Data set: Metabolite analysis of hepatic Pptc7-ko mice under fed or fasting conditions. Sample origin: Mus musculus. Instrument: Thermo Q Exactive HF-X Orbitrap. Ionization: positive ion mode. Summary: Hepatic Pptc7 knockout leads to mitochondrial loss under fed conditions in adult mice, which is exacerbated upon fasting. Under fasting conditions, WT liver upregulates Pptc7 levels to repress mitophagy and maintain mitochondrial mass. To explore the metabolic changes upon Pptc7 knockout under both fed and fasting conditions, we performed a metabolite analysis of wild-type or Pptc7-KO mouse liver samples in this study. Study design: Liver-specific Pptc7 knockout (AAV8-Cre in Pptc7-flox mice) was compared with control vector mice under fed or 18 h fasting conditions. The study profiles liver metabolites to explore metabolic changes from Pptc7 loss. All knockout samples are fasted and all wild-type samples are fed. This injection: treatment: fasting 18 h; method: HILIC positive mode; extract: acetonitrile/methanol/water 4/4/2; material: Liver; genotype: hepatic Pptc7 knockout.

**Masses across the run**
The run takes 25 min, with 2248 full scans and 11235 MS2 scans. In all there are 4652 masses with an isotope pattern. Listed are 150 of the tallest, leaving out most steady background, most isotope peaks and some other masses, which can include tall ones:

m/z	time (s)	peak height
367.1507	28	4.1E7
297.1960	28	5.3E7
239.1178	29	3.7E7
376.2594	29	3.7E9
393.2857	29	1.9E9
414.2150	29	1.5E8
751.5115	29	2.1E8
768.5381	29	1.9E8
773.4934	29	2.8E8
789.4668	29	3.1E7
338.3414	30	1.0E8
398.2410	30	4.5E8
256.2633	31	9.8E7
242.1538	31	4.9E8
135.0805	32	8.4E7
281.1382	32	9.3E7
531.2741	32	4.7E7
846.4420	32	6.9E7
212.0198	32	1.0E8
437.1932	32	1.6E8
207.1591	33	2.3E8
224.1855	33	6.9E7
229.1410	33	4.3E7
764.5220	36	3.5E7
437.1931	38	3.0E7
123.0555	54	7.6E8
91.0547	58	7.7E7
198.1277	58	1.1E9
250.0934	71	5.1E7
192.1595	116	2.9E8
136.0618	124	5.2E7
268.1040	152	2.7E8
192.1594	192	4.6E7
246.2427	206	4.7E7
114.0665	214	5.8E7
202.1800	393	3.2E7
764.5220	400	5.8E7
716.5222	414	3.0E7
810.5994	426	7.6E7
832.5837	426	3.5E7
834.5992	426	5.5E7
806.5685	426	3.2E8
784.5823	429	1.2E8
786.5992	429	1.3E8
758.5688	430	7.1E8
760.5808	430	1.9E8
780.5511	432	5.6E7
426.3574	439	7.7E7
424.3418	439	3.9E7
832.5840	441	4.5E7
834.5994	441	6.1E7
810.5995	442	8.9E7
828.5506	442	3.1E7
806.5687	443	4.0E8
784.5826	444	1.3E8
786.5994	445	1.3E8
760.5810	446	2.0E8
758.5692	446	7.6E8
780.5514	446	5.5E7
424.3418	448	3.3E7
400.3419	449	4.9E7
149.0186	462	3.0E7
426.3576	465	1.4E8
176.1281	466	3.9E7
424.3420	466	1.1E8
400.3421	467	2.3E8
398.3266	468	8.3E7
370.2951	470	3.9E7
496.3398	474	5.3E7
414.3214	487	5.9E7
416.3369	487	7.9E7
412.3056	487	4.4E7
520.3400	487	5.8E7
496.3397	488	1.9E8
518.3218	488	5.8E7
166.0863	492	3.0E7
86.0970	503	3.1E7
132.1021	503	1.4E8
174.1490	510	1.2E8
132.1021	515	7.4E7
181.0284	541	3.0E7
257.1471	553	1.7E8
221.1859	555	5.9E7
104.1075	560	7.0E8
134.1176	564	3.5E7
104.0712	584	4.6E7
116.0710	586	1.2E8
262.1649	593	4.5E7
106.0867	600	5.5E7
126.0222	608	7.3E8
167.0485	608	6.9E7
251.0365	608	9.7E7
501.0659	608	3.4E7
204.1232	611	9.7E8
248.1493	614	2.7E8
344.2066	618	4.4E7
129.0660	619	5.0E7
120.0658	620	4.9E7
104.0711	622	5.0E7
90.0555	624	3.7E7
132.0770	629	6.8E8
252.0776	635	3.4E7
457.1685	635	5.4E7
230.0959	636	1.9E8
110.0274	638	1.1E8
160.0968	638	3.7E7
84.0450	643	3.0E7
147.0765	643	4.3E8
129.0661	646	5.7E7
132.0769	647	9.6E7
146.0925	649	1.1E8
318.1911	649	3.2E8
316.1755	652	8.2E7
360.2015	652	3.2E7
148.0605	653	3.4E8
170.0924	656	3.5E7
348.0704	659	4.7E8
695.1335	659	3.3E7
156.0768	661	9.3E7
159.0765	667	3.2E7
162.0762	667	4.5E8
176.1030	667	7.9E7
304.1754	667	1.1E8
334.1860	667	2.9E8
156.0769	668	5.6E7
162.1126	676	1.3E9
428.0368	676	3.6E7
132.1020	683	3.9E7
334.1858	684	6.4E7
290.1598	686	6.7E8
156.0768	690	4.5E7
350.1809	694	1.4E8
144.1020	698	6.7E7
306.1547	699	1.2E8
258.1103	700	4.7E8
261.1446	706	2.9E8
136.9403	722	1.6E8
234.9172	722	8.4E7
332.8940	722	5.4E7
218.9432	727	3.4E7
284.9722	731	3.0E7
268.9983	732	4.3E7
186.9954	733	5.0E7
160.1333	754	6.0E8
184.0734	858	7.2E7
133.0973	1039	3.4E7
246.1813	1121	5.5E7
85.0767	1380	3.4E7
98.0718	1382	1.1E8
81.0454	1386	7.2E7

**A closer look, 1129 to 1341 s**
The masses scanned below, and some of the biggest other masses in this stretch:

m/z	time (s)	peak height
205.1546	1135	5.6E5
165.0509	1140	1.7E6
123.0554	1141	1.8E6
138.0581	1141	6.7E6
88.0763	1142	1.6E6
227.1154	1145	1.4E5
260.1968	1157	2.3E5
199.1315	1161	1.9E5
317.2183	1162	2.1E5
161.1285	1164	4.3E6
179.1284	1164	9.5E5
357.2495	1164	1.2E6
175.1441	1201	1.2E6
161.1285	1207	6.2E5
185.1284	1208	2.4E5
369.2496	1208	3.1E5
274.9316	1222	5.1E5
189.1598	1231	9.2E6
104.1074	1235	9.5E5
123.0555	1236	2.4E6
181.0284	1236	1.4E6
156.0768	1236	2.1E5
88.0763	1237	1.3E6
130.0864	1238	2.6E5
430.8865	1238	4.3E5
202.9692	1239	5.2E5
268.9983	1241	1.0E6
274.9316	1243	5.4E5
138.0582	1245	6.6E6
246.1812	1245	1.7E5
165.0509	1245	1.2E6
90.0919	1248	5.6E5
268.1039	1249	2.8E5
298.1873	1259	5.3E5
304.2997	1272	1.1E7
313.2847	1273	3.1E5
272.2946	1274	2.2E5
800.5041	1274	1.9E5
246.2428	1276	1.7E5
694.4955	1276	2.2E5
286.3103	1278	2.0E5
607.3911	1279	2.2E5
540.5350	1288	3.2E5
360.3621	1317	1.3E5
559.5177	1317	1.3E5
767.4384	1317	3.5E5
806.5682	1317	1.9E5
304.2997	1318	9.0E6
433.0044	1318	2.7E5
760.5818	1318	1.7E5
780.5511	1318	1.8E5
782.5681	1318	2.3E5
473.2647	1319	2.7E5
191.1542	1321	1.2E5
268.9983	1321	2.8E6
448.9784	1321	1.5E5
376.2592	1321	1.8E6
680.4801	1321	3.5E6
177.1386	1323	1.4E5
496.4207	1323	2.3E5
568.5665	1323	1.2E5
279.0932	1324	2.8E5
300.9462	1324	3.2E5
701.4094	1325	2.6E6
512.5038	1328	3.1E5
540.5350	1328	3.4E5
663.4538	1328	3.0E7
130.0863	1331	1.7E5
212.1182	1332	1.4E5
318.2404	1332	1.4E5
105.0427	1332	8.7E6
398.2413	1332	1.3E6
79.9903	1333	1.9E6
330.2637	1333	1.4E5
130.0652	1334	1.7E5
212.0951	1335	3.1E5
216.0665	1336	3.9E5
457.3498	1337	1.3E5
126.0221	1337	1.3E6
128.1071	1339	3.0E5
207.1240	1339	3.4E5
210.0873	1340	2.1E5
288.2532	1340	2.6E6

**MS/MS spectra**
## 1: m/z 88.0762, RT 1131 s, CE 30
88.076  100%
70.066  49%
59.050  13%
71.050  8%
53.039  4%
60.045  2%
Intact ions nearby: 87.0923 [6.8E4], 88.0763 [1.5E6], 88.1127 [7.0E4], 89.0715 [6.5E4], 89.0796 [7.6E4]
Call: C4H10NO+; most likely C4H9NO as [M+H]+. No structure assigned. Confidence 0.87.
Assigned peaks:
53.039 = C4H5+ (H2O + NH3 lost)
59.050 = C3H7O+ (CH3N lost)
60.045 = C2H6NO+ (C2H4 lost)
70.066 = C4H8N+ (H2O lost)
71.050 = C4H7O+ (NH3 lost)
88.076 = C4H10NO+ (precursor)
Ranked candidates for C4H9NO [M+H]+:
3-aminobut-3-en-2-ol, C=C(N)C(C)O (12%)
1-aminobut-3-en-1-ol, C=CCC(N)O (4%)
2-methylazetidin-2-ol, CC1(O)CCN1 (4%)
not listed (80%)

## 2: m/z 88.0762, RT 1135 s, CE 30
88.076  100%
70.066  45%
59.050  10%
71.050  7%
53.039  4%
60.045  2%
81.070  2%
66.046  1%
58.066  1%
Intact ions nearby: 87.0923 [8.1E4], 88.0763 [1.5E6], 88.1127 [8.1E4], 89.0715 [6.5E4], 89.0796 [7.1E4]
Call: C4H10NO+; most likely C4H9NO as [M+H]+. No structure assigned. Confidence 0.87.
Assigned peaks:
53.039 = C4H5+ (H2O + NH3 lost)
59.050 = C3H7O+ (CH3N lost)
60.045 = C2H6NO+ (C2H4 lost)
70.066 = C4H8N+ (H2O lost)
71.050 = C4H7O+ (NH3 lost)
88.076 = C4H10NO+ (precursor)
Ranked candidates for C4H9NO [M+H]+:
3-aminobut-3-en-2-ol, C=C(N)C(C)O (12%)
1-aminobut-3-en-1-ol, C=CCC(N)O (4%)
2-methylazetidin-2-ol, CC1(O)CCN1 (4%)
not listed (80%)

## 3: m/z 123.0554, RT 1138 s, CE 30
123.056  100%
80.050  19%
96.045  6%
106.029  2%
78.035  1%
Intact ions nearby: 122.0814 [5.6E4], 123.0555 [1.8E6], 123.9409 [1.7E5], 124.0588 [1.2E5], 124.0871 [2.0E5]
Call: [M+H]+ of C6H6N2O; best candidate, uncertain: Nicotinamide, NC(=O)c1cccnc1. Confidence 0.65. Class: Pyridines and derivatives.
Assigned peaks:
78.035 = C5H4N+ (CH3NO lost)
80.050 = C5H6N+ (HNCO lost)
96.045 = C5H6NO+ (HCN lost)
106.029 = C6H4NO+ (NH3 lost)
123.056 = C6H7N2O+ (precursor)
Ranked candidates for C6H6N2O [M+H]+:
Nicotinamide, NC(=O)c1cccnc1 (65%)
not listed (35%)

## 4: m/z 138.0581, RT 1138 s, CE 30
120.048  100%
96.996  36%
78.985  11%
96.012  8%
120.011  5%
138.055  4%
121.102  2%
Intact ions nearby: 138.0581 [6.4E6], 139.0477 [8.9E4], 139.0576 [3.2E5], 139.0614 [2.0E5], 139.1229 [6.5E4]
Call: Precursor loses H2O to 120.048, C3H9N to 78.985. No confident formula. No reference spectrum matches.

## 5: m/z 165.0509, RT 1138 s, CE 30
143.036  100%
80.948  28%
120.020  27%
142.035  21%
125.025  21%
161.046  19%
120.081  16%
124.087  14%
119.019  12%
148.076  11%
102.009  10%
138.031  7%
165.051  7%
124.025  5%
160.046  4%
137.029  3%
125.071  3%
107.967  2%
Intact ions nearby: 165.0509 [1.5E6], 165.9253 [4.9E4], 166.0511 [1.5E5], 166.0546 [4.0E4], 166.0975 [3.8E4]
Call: Probably not a sample metabolite as such: magnesium adduct ion, MgC6H9N2O2+. This scan alone may not settle the call. Confidence 0.92.

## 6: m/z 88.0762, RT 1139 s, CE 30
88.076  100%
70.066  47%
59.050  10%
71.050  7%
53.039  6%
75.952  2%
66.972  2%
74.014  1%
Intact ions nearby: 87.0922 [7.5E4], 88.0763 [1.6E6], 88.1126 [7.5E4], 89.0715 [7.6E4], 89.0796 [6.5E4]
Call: C4H10NO+; most likely C4H9NO as [M+H]+. No structure assigned. Confidence 0.87.
Assigned peaks:
53.039 = C4H5+ (H2O + NH3 lost)
59.050 = C3H7O+ (CH3N lost)
70.066 = C4H8N+ (H2O lost)
71.050 = C4H7O+ (NH3 lost)
88.076 = C4H10NO+ (precursor)
Ranked candidates for C4H9NO [M+H]+:
3-aminobut-3-en-2-ol, C=C(N)C(C)O (12%)
1-aminobut-3-en-1-ol, C=CCC(N)O (4%)
2-methylazetidin-2-ol, CC1(O)CCN1 (4%)
not listed (80%)

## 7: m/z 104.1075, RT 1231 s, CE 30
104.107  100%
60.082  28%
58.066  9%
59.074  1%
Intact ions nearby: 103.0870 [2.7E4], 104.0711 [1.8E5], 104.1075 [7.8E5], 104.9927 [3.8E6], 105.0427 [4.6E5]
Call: Best structure, with high confidence: Choline, C[N+](C)(C)CCO (C5H14NO, [M]+). Confidence 0.93. Class: Organonitrogen compounds.
Assigned peaks:
58.066 = C3H8N+ dimethyliminium
60.082 = C3H10N+ protonated trimethylamine
104.107 = C5H14NO+ (precursor)
Ranked candidates for C5H14NO [M]+:
Choline, C[N+](C)(C)CCO (93%)
not listed (7%)

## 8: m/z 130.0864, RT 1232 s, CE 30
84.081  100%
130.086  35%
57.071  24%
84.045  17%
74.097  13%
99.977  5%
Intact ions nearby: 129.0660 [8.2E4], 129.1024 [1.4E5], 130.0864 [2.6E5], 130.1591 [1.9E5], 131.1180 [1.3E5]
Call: The ion is C6H12NO2+. Confidence 1.00. Class: Carboxylic acids and derivatives. Possibly formed in the source.
Assigned peaks:
57.071 = C4H9+ (C2H3NO2 lost)
74.097 = C4H12N+ (C2O2 lost)
84.045 = C4H6NO+ (C2H6O lost)
84.081 = C5H10N+ (CH2O2 lost)
130.086 = C6H12NO2+ (precursor)

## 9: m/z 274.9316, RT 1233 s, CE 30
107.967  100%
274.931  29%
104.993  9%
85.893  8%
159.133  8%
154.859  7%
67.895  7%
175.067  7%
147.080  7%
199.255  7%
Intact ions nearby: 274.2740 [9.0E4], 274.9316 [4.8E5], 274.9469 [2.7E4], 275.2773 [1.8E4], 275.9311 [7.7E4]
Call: Likely inorganic or metal-containing ion. Confidence 0.80.

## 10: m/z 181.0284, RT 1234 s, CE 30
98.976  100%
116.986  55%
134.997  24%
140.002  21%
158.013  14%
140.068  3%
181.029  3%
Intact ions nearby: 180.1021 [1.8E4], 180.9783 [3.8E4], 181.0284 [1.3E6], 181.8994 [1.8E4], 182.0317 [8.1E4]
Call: Probably not a sample metabolite as such: calcium adduct ion, CaC6H9N2O2+. Confidence 0.89.

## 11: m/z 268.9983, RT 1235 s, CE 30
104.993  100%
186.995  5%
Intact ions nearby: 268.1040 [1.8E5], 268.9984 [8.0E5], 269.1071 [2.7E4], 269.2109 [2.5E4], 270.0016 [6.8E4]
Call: Probably not a sample metabolite as such: salt cluster ion, C6H9O6Na4+. Confidence 0.97.

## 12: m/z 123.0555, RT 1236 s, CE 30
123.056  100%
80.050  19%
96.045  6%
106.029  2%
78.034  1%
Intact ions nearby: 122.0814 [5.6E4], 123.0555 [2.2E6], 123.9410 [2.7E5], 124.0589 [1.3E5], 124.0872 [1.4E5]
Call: [M+H]+ of C6H6N2O; best candidate, uncertain: Nicotinamide, NC(=O)c1cccnc1. Confidence 0.64. Class: Pyridines and derivatives.
Assigned peaks:
80.050 = C5H6N+ (HNCO lost)
96.045 = C5H6NO+ (HCN lost)
106.029 = C6H4NO+ (NH3 lost)
123.056 = C6H7N2O+ (precursor)
Ranked candidates for C6H6N2O [M+H]+:
Nicotinamide, NC(=O)c1cccnc1 (64%)
not listed (36%)

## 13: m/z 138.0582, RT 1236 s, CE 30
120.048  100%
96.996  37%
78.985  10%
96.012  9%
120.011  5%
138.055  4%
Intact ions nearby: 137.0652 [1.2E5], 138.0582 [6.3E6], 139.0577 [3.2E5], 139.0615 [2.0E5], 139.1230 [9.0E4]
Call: Precursor loses H2O to 120.048, C3H9N to 78.985. No confident formula. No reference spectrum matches.

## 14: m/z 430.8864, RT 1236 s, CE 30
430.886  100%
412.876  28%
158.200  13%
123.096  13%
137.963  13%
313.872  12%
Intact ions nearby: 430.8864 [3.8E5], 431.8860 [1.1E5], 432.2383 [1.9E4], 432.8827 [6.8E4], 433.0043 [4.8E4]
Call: Likely inorganic or metal-containing ion. Confidence 0.65.

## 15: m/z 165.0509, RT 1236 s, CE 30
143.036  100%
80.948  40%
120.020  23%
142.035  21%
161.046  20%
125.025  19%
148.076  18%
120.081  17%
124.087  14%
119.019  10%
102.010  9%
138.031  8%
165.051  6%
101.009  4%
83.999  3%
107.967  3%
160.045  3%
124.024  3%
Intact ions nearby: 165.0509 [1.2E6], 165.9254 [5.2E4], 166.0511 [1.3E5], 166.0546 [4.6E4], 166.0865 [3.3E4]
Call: Probably not a sample metabolite as such: magnesium adduct ion, MgC6H9N2O2+. This scan alone may not settle the call. Confidence 0.92.

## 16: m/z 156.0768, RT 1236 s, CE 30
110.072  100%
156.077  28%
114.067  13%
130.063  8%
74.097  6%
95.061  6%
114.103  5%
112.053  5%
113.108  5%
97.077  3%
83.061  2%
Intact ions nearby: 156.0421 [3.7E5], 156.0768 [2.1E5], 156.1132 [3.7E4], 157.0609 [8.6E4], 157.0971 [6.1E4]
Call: Likely histidine, NC(Cc1c[nH]cn1)C(=O)O (C6H9N3O2, [M+H]+). Confidence 0.89. Class: Carboxylic acids and derivatives. The spectrum may be mixed.
Assigned peaks:
95.061 = C5H7N2+ (CH3NO2 lost)
110.072 = C5H8N3+ histidine immonium
114.067 = C4H8N3O+ (C2H2O lost)
156.077 = C6H10N3O2+ (precursor)
Ranked candidates for C6H9N3O2 [M+H]+:
histidine, NC(Cc1c[nH]cn1)C(=O)O (89%)
not listed (11%)

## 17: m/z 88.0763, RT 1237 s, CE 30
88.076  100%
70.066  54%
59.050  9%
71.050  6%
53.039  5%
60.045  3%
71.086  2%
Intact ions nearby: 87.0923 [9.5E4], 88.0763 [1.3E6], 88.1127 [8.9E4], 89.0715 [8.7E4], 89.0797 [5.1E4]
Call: C4H10NO+; most likely C4H9NO as [M+H]+. No structure assigned. Confidence 0.87.
Assigned peaks:
53.039 = C4H5+ (H2O + NH3 lost)
59.050 = C3H7O+ (CH3N lost)
60.045 = C2H6NO+ (C2H4 lost)
70.066 = C4H8N+ (H2O lost)
71.050 = C4H7O+ (NH3 lost)
88.076 = C4H10NO+ (precursor)
Ranked candidates for C4H9NO [M+H]+:
3-aminobut-3-en-2-ol, C=C(N)C(C)O (12%)
1-aminobut-3-en-1-ol, C=CCC(N)O (4%)
2-methylazetidin-2-ol, CC1(O)CCN1 (4%)
not listed (80%)

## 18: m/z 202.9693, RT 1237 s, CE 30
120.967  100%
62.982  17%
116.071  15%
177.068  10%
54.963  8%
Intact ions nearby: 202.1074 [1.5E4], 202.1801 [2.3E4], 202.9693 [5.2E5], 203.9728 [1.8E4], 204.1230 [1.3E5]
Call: Probably not a sample metabolite as such: salt cluster ion, C2H6O6PNa2+. Confidence 0.95.

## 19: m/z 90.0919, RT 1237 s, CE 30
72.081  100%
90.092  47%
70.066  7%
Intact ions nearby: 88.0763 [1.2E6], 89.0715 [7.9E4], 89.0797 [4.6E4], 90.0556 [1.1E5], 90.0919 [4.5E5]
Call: C4H12NO+; most likely C4H11NO as [M+H]+. No structure assigned. Confidence 0.82.
Assigned peaks:
72.081 = C4H10N+ (H2O lost)
90.092 = C4H12NO+ (precursor)
Ranked candidates for C4H11NO [M+H]+:
Dimethylethanolamine, CN(C)CCO (48%)
2-(ethylamino)ethanol, CCNCCO (4%)
not listed (48%)

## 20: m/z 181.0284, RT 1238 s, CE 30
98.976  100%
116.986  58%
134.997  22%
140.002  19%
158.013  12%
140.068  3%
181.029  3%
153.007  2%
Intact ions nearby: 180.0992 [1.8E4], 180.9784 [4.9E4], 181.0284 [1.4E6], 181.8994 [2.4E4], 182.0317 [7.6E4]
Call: Probably not a sample metabolite as such: calcium adduct ion, CaC6H9N2O2+. Confidence 0.89.

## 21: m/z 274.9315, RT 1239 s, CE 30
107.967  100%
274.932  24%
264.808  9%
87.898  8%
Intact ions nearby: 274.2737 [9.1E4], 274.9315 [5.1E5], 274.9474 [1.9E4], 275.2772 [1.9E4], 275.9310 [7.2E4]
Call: Likely inorganic or metal-containing ion. This scan alone may not settle the call. Confidence 0.78.

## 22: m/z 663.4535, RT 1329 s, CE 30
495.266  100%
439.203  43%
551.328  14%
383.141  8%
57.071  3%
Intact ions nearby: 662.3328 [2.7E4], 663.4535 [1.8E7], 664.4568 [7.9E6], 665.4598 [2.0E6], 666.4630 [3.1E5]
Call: [M+H]+ of C42H63O4P; probably Tris(2,4-di-tert-butylphenyl)phosphate, CC(C)(C)c1ccc(OP(=O)(Oc2ccc(C(C)(C)C)cc2C(C)(C)C)Oc2ccc(C(C)(C)C)cc2C(C)(C)C)c(C(C)(C)C)c1 or a near isomer. Confidence 0.83. Class: Organic phosphoric acids and derivatives.
Assigned peaks:
383.141 = C22H24O4P+
439.203 = C26H32O4P+
495.266 = C30H40O4P+
551.328 = C34H48O4P+
Ranked candidates for C42H63O4P [M+H]+:
Tris(2,4-di-tert-butylphenyl)phosphate, CC(C)(C)c1ccc(OP(=O)(Oc2ccc(C(C)(C)C)cc2C(C)(C)C)Oc2ccc(C(C)(C)C)cc2C(C)(C)C)c(C(C)(C)C)c1 (43%)
tris(3,5-ditert-butylphenyl) phosphate, CC(C)(C)c1cc(OP(=O)(Oc2cc(C(C)(C)C)cc(C(C)(C)C)c2)Oc2cc(C(C)(C)C)cc(C(C)(C)C)c2)cc(C(C)(C)C)c1 (3%)
not listed (54%)

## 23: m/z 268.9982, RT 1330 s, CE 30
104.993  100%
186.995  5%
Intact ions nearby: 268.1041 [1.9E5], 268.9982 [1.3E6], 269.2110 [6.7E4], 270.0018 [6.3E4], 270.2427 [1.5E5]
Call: Probably not a sample metabolite as such: salt cluster ion, C6H9O6Na4+. Confidence 0.97.

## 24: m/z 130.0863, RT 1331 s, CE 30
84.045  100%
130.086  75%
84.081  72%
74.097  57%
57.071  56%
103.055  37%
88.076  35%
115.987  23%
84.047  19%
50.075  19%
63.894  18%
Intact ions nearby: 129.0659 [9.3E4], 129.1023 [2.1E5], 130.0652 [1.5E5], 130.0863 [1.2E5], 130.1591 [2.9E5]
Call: C6H12NO2+; most likely C6H11NO2 as [M+H]+. No structure assigned. Confidence 0.89. The spectrum may be mixed.
Assigned peaks:
57.071 = C4H9+ (C2H3NO2 lost)
74.097 = C4H12N+ (C2O2 lost)
84.045 = C4H6NO+ (C2H6O lost)
84.081 = C5H10N+ (CH2O2 lost)
88.076 = C4H10NO+ (C2H2O lost)
130.086 = C6H12NO2+ (precursor)
Ranked candidates for C6H11NO2 [M+H]+:
Pipecolic acid, O=C(O)C1CCCCN1 (20%)
cycloleucine, NC1(C(=O)O)CCCC1 (4%)
2-imino-3-methylpentanoic acid, CCC(C)C(=N)C(=O)O (4%)
N-(2-methylpropyl)-2-oxoacetamide, CC(C)CNC(=O)C=O (3%)
not listed (69%)

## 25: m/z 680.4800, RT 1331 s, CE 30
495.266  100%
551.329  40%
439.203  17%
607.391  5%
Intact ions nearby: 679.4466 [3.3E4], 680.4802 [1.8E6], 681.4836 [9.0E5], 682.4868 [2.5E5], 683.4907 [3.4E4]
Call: Tentatively Tris(2,4-di-tert-butylphenyl)phosphate, CC(C)(C)c1ccc(OP(=O)(Oc2ccc(C(C)(C)C)cc2C(C)(C)C)Oc2ccc(C(C)(C)C)cc2C(C)(C)C)c(C(C)(C)C)c1 or a related isomer (C42H63O4P, [M+NH4]+). Confidence 0.61.
Assigned peaks:
439.203 = C26H32O4P+
495.266 = C30H40O4P+
551.329 = C34H48O4P+
607.391 = C38H56O4P+ (C4H11N lost)
Ranked candidates for C42H63O4P [M+NH4]+:
Tris(2,4-di-tert-butylphenyl)phosphate, CC(C)(C)c1ccc(OP(=O)(Oc2ccc(C(C)(C)C)cc2C(C)(C)C)Oc2ccc(C(C)(C)C)cc2C(C)(C)C)c(C(C)(C)C)c1 (31%)
tris(3,5-ditert-butylphenyl) phosphate, CC(C)(C)c1cc(OP(=O)(Oc2cc(C(C)(C)C)cc(C(C)(C)C)c2)Oc2cc(C(C)(C)C)cc(C(C)(C)C)c2)cc(C(C)(C)C)c1 (3%)
not listed (66%)

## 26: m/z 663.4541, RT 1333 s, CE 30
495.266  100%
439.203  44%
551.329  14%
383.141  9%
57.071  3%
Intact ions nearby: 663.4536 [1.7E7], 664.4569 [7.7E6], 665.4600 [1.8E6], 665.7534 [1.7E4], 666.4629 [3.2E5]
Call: [M+H]+ of C42H63O4P; probably Tris(2,4-di-tert-butylphenyl)phosphate, CC(C)(C)c1ccc(OP(=O)(Oc2ccc(C(C)(C)C)cc2C(C)(C)C)Oc2ccc(C(C)(C)C)cc2C(C)(C)C)c(C(C)(C)C)c1 or a near isomer. Confidence 0.83. Class: Organic phosphoric acids and derivatives.
Assigned peaks:
383.141 = C22H24O4P+
439.203 = C26H32O4P+
495.266 = C30H40O4P+
551.329 = C34H48O4P+
Ranked candidates for C42H63O4P [M+H]+:
Tris(2,4-di-tert-butylphenyl)phosphate, CC(C)(C)c1ccc(OP(=O)(Oc2ccc(C(C)(C)C)cc2C(C)(C)C)Oc2ccc(C(C)(C)C)cc2C(C)(C)C)c(C(C)(C)C)c1 (43%)
tris(3,5-ditert-butylphenyl) phosphate, CC(C)(C)c1cc(OP(=O)(Oc2cc(C(C)(C)C)cc(C(C)(C)C)c2)Oc2cc(C(C)(C)C)cc(C(C)(C)C)c2)cc(C(C)(C)C)c1 (3%)
not listed (54%)

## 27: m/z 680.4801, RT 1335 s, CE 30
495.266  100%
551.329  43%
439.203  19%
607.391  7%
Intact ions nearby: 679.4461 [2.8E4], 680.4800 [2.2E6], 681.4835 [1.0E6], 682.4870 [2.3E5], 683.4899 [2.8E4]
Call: Tentatively Tris(2,4-di-tert-butylphenyl)phosphate, CC(C)(C)c1ccc(OP(=O)(Oc2ccc(C(C)(C)C)cc2C(C)(C)C)Oc2ccc(C(C)(C)C)cc2C(C)(C)C)c(C(C)(C)C)c1 or a related isomer (C42H63O4P, [M+NH4]+). Confidence 0.63. Class: Organic phosphoric acids and derivatives.
Assigned peaks:
439.203 = C26H32O4P+
495.266 = C30H40O4P+
551.329 = C34H48O4P+
607.391 = C38H56O4P+ (C4H11N lost)
Ranked candidates for C42H63O4P [M+NH4]+:
Tris(2,4-di-tert-butylphenyl)phosphate, CC(C)(C)c1ccc(OP(=O)(Oc2ccc(C(C)(C)C)cc2C(C)(C)C)Oc2ccc(C(C)(C)C)cc2C(C)(C)C)c(C(C)(C)C)c1 (32%)
not listed (68%)

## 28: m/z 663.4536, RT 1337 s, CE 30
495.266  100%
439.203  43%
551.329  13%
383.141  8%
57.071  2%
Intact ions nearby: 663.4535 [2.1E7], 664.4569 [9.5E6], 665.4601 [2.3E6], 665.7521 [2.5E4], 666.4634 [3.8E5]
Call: [M+H]+ of C42H63O4P; probably Tris(2,4-di-tert-butylphenyl)phosphate, CC(C)(C)c1ccc(OP(=O)(Oc2ccc(C(C)(C)C)cc2C(C)(C)C)Oc2ccc(C(C)(C)C)cc2C(C)(C)C)c(C(C)(C)C)c1 or a near isomer. Confidence 0.83. Class: Organic phosphoric acids and derivatives.
Assigned peaks:
383.141 = C22H24O4P+
439.203 = C26H32O4P+
495.266 = C30H40O4P+
551.329 = C34H48O4P+
Ranked candidates for C42H63O4P [M+H]+:
Tris(2,4-di-tert-butylphenyl)phosphate, CC(C)(C)c1ccc(OP(=O)(Oc2ccc(C(C)(C)C)cc2C(C)(C)C)Oc2ccc(C(C)(C)C)cc2C(C)(C)C)c(C(C)(C)C)c1 (43%)
tris(3,5-ditert-butylphenyl) phosphate, CC(C)(C)c1cc(OP(=O)(Oc2cc(C(C)(C)C)cc(C(C)(C)C)c2)Oc2cc(C(C)(C)C)cc(C(C)(C)C)c2)cc(C(C)(C)C)c1 (3%)
not listed (54%)

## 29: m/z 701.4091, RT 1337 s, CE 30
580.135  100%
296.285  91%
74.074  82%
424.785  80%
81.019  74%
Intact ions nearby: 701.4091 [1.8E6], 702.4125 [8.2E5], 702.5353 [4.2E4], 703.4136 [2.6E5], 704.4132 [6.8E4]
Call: The ion is C42H63KO4P+. This ion alone may not settle the call.

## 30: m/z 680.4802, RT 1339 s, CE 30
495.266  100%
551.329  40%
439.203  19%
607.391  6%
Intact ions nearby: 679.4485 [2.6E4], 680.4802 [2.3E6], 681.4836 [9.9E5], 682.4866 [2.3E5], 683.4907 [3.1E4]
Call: Tentatively Tris(2,4-di-tert-butylphenyl)phosphate, CC(C)(C)c1ccc(OP(=O)(Oc2ccc(C(C)(C)C)cc2C(C)(C)C)Oc2ccc(C(C)(C)C)cc2C(C)(C)C)c(C(C)(C)C)c1 or a related isomer (C42H63O4P, [M+NH4]+). Confidence 0.60.
Assigned peaks:
439.203 = C26H32O4P+
495.266 = C30H40O4P+
551.329 = C34H48O4P+
607.391 = C38H56O4P+ (C4H11N lost)
Ranked candidates for C42H63O4P [M+NH4]+:
Tris(2,4-di-tert-butylphenyl)phosphate, CC(C)(C)c1ccc(OP(=O)(Oc2ccc(C(C)(C)C)cc2C(C)(C)C)Oc2ccc(C(C)(C)C)cc2C(C)(C)C)c(C(C)(C)C)c1 (31%)
tris(3,5-ditert-butylphenyl) phosphate, CC(C)(C)c1cc(OP(=O)(Oc2cc(C(C)(C)C)cc(C(C)(C)C)c2)Oc2cc(C(C)(C)C)cc(C(C)(C)C)c2)cc(C(C)(C)C)c1 (3%)
not listed (66%)

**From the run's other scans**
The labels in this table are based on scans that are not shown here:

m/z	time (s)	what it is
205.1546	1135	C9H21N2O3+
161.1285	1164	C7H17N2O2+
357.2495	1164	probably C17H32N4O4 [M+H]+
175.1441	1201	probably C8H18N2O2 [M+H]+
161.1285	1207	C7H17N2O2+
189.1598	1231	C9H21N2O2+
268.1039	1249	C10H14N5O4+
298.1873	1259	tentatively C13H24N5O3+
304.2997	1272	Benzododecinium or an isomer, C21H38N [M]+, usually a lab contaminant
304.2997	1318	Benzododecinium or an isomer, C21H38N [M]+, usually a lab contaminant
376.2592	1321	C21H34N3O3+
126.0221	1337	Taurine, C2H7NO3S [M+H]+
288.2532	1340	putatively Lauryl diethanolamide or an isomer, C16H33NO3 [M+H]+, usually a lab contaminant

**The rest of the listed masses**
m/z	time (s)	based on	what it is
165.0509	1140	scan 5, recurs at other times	probably a magnesium adduct ion (perhaps background, or a peak's tail)
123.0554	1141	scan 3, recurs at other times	tentatively Nicotinamide, C6H6N2O [M+H]+ (perhaps background, or a peak's tail)
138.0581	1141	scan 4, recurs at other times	not assigned (perhaps background, or a peak's tail)
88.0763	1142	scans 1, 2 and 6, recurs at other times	probably C4H9NO [M+H]+ (perhaps background, or a peak's tail)
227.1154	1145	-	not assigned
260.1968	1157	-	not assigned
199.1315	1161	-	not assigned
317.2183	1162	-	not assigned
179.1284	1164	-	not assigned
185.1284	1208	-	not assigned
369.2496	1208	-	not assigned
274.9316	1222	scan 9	probably an inorganic or metal-containing ion
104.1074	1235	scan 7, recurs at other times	Choline, C5H14NO [M]+ (perhaps background, or a peak's tail)
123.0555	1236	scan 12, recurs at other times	tentatively Nicotinamide, C6H6N2O [M+H]+ (perhaps background, or a peak's tail)
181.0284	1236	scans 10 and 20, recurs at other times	probably a calcium adduct ion (perhaps background, or a peak's tail)
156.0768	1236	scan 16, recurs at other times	likely histidine, C6H9N3O2 [M+H]+ (the spectrum may be mixed) (perhaps background, or a peak's tail)
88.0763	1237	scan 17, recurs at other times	probably C4H9NO [M+H]+ (perhaps background, or a peak's tail)
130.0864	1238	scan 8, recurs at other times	C6H12NO2+ (perhaps background, or a peak's tail)
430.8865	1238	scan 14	probably an inorganic or metal-containing ion
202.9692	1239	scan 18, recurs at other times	probably a salt cluster ion (perhaps background, or a peak's tail)
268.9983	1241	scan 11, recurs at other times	probably a salt cluster ion (perhaps background, or a peak's tail)
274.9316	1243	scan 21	probably an inorganic or metal-containing ion
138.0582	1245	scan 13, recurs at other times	not assigned (perhaps background, or a peak's tail)
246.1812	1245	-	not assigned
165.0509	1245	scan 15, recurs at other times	probably a magnesium adduct ion (perhaps background, or a peak's tail)
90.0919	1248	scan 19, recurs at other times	probably C4H11NO [M+H]+ (perhaps background, or a peak's tail)
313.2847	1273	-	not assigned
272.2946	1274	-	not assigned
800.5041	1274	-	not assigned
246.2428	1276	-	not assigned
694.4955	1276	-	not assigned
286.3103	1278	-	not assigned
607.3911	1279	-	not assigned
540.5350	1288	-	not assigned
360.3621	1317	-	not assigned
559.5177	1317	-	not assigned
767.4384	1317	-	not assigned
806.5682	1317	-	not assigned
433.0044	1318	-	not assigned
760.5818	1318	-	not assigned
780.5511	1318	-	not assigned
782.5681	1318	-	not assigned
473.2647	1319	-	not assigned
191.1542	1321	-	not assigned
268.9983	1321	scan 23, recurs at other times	probably a salt cluster ion (perhaps background, or a peak's tail)
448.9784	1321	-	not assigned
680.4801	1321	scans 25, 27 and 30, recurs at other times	tentatively Tris(2,4-di-tert-butylphenyl)phosphate or an isomer, C42H63O4P [M+NH4]+, usually a lab contaminant (perhaps background, or a peak's tail)
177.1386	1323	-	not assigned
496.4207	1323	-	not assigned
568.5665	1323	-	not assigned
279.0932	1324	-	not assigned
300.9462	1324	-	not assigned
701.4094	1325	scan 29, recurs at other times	probably C42H63KO4P+ (perhaps background, or a peak's tail)
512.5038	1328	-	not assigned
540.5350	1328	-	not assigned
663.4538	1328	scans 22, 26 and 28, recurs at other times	likely Tris(2,4-di-tert-butylphenyl)phosphate or an isomer, C42H63O4P [M+H]+, usually a lab contaminant (perhaps background, or a peak's tail)
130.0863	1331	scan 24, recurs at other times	probably C6H11NO2 [M+H]+ (the spectrum may be mixed) (perhaps background, or a peak's tail)
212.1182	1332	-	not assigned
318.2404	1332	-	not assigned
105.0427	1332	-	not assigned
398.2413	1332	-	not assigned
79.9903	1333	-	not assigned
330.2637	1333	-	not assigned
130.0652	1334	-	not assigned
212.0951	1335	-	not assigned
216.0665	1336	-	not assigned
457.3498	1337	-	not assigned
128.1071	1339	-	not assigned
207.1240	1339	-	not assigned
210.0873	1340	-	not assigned